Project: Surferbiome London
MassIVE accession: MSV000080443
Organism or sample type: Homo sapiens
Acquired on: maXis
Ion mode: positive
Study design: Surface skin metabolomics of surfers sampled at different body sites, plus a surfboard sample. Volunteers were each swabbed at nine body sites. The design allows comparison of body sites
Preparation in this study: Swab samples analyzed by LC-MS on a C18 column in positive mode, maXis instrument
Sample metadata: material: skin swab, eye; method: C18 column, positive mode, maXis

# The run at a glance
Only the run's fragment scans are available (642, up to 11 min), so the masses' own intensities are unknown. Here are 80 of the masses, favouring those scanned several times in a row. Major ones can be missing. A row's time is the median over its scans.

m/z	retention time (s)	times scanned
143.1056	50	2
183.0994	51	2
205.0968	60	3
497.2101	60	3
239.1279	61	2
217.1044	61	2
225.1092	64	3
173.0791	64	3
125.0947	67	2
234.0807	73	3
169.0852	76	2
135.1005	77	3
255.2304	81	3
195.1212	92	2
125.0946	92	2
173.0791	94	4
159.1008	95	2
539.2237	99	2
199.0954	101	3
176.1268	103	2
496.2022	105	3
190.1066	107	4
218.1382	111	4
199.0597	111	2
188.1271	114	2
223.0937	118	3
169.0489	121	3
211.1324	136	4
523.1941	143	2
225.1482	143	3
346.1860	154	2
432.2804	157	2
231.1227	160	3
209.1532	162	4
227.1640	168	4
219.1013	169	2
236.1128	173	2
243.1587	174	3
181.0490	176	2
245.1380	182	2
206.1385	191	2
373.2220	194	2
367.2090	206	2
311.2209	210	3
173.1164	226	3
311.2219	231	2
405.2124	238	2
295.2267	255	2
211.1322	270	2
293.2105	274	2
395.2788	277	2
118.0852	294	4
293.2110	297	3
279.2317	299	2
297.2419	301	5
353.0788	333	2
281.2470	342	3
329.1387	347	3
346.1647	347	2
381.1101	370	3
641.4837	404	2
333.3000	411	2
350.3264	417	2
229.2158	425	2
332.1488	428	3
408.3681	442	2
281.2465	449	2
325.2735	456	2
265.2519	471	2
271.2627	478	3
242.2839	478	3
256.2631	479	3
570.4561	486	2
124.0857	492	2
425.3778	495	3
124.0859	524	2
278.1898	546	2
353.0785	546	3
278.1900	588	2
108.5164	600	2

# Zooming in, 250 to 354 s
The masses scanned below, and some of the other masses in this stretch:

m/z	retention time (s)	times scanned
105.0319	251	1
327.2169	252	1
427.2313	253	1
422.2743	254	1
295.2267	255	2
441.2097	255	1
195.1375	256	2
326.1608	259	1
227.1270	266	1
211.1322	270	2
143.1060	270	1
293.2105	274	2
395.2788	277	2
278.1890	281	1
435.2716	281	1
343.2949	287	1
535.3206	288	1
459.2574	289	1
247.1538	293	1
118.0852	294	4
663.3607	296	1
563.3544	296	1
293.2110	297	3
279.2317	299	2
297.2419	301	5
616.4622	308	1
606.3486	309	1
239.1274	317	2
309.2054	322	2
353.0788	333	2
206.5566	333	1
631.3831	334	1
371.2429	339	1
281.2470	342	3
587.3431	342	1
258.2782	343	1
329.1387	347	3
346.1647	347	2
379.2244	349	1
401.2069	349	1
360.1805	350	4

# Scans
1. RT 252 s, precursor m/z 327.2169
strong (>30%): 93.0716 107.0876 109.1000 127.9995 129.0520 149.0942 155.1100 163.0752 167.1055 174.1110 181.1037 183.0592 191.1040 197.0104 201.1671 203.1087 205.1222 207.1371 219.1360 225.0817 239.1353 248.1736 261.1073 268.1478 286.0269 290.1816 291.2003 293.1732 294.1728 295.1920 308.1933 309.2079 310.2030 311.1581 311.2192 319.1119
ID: Fragment formulas: 293.1732 C17H25O4+, 109.1000 C8H13+. Tentative composition C18H31O5+. Some main peaks are unassigned, so the spectrum may be mixed.

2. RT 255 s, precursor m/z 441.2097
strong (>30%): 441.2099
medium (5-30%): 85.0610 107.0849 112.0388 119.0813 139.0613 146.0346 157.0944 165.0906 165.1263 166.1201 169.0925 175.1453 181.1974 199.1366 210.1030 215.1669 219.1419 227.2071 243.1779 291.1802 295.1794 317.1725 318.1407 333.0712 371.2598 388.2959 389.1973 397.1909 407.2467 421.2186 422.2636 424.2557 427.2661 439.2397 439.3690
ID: Ion formula C20H34NaO9+; adduct and structure open. This ion alone may not settle the call. Some main peaks are unassigned, so the spectrum may be mixed.

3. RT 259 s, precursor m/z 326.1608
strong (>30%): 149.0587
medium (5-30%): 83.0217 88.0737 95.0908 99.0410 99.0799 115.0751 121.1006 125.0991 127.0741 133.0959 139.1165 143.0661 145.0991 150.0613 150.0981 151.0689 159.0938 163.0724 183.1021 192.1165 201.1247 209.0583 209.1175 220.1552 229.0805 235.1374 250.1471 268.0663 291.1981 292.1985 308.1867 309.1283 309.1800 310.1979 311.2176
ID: Fragments: 149.0587 C9H9O2+, 115.0751 C6H11O2+. Tentative composition C16H24NO6+. Some main peaks are unassigned, so the spectrum may be mixed.

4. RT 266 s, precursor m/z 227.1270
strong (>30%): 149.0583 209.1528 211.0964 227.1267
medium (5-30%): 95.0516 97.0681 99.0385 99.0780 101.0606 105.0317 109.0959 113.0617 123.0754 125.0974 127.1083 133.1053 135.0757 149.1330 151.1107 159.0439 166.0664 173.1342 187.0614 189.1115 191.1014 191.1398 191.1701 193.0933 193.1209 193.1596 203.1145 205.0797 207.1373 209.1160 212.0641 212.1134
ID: Mass differences fit H2O to 209.1160. Tentative composition C12H19O4+. A better scan would help confirm this. Some main peaks are unassigned, so the spectrum may be mixed.

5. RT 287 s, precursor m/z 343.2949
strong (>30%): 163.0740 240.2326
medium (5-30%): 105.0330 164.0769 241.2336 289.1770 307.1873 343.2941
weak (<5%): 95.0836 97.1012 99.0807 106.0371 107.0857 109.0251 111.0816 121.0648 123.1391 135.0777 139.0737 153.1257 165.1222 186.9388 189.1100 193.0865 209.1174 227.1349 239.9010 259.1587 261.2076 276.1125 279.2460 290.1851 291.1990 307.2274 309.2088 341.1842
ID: Candidate ion formulas, none certain: C19H39N2O3+ 0.34.

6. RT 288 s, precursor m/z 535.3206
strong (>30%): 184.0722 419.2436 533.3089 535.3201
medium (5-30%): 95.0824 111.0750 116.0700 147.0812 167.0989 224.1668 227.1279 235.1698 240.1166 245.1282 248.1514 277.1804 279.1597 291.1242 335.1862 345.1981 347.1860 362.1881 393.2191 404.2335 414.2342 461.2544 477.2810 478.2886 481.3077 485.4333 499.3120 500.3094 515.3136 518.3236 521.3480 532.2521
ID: Mass differences fit HF to 515.3136. Small ions: 116.0700 C5H10NO2+.

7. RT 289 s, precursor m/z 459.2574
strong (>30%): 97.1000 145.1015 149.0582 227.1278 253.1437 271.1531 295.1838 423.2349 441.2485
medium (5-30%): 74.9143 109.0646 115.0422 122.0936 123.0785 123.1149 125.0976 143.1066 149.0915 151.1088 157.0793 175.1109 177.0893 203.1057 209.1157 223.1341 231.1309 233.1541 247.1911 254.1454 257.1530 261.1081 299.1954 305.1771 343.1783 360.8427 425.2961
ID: Mass differences fit 2 H2O to 423.2349. Small ions: 149.0915 C5H13N2O3+, 145.1015 C11H13+, 143.1066 C8H15O2+, 109.0646 C7H9O+, 97.1000 C7H13+.

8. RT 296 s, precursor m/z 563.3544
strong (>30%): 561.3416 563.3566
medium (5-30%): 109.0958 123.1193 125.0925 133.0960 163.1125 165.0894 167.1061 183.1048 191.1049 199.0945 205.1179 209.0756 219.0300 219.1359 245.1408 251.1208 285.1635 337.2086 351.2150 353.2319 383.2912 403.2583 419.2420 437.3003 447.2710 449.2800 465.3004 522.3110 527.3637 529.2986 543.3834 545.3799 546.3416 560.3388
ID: Mass differences fit C6H12O6 to 383.2912. Small ions: 133.0960 C5H13N2O2+.

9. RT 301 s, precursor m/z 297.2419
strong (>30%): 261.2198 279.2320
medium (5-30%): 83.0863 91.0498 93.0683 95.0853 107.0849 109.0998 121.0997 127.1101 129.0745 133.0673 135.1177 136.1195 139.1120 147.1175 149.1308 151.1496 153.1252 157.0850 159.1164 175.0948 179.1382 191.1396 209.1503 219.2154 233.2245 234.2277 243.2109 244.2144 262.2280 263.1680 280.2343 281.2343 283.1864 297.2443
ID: Fragment formulas: 279.2320 C18H31O2+, 261.2198 C18H29O+. Ion formula C18H33O3+; adduct and structure open. Estimated probability 1.00.

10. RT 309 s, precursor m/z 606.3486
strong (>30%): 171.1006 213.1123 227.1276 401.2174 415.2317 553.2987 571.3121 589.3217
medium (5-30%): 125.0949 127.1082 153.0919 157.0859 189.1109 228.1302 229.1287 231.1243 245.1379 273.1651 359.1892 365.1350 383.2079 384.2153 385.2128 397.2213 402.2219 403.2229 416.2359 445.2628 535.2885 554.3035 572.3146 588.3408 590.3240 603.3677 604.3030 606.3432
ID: Mass differences fit NH3 to 589.3217. Assigned product ions: 571.3121 C29H47O11+, 553.2987 C29H45O10+, 401.2174 C20H33O8+, 227.1276 C12H19O4+. Tentative composition C29H52NO12+.

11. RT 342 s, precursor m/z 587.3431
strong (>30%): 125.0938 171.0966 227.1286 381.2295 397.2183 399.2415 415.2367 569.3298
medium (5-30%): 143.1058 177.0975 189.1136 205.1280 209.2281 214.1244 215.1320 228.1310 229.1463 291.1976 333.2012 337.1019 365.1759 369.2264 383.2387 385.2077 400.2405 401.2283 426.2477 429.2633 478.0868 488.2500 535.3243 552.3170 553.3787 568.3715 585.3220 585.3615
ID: Mass differences fit H2O to 569.3298. Tentative composition C30H51O11+. This spectrum alone may not be enough to confirm it.

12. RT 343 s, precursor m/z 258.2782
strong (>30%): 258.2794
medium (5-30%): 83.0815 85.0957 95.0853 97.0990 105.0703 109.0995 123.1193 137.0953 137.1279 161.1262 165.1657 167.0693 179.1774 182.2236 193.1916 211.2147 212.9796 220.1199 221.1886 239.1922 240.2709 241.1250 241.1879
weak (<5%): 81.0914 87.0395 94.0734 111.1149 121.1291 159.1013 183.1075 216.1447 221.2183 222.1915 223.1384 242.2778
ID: Tentative composition C16H36NO+. A better scan would help confirm this.

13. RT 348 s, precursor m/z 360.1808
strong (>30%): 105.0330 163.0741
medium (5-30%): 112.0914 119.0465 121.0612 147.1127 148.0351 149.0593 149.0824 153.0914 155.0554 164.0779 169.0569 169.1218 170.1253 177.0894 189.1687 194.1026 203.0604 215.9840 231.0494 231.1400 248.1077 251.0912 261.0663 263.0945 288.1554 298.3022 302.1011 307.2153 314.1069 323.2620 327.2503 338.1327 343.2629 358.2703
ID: Peaks explained: 302.1011 C16H16NO5+, 163.0741 C10H11O2+, 149.0593 C9H9O2+, 105.0330 C7H5O+. Ion formula C20H26NO5+; adduct and structure open. Estimated probability 0.91.

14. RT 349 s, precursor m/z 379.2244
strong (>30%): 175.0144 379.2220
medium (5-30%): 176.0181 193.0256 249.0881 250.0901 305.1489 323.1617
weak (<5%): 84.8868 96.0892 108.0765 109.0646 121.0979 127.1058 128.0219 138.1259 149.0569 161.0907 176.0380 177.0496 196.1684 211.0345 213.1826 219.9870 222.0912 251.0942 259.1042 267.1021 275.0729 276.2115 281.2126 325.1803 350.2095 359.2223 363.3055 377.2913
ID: Candidate ion formulas, none certain: C23H32NaO3+ 0.12.

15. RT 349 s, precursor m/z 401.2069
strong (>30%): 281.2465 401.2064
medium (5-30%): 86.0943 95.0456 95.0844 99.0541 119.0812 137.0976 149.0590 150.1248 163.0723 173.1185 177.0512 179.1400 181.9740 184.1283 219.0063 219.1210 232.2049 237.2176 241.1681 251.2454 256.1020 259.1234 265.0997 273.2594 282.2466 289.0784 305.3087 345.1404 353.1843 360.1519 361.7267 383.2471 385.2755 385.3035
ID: Tentative composition C22H29N2O5+. This ion alone may not settle the call.

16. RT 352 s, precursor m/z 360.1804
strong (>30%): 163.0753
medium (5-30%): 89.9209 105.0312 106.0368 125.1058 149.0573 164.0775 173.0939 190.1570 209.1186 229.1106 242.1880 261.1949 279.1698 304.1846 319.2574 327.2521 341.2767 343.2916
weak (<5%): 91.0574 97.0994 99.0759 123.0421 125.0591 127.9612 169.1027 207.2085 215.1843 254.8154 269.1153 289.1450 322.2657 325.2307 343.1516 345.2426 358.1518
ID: Ion formula C20H26NO5+; adduct and structure open. Estimated probability 0.94. Likely class: Benzene and substituted derivatives.

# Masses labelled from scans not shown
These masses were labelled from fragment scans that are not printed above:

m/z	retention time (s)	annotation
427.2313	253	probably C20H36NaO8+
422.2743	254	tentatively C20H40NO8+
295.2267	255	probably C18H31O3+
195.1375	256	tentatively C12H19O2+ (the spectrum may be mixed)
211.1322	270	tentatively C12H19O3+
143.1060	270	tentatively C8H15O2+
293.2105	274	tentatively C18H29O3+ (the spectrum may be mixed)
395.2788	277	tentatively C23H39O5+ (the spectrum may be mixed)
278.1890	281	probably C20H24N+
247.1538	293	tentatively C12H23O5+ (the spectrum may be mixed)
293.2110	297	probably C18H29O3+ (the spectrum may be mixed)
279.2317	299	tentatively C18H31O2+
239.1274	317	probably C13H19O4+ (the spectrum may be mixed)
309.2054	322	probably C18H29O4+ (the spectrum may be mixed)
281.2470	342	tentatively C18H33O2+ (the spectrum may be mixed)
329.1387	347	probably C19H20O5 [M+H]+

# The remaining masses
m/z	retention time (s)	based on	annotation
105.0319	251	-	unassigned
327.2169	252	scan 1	tentatively C18H31O5+ (the spectrum may be mixed)
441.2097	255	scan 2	probably C20H34NaO9+ (the spectrum may be mixed)
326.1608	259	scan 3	tentatively C16H24NO6+ (the spectrum may be mixed)
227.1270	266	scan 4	tentatively C12H19O4+ (the spectrum may be mixed)
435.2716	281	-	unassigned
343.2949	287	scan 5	unassigned
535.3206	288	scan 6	unassigned
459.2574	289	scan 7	unassigned
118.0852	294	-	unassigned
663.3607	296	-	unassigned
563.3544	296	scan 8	unassigned
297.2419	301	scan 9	C18H33O3+
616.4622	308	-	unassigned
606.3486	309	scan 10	tentatively C29H52NO12+
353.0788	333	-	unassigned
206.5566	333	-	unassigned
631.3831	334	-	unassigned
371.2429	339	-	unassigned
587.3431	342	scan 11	tentatively C30H51O11+
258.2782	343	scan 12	tentatively C16H36NO+
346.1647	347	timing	probably [M+NH4]+ of the molecule that gives 329.1387 (C19H20O5)
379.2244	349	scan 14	unassigned
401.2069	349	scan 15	tentatively C22H29N2O5+
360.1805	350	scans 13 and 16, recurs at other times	C20H26NO5+ (perhaps background, or a peak's tail)

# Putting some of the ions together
- At 347 s, 2 masses probably come from one molecule, C19H20O5: 329.1387 [M+H]+ and 346.1647 [M+NH4]+.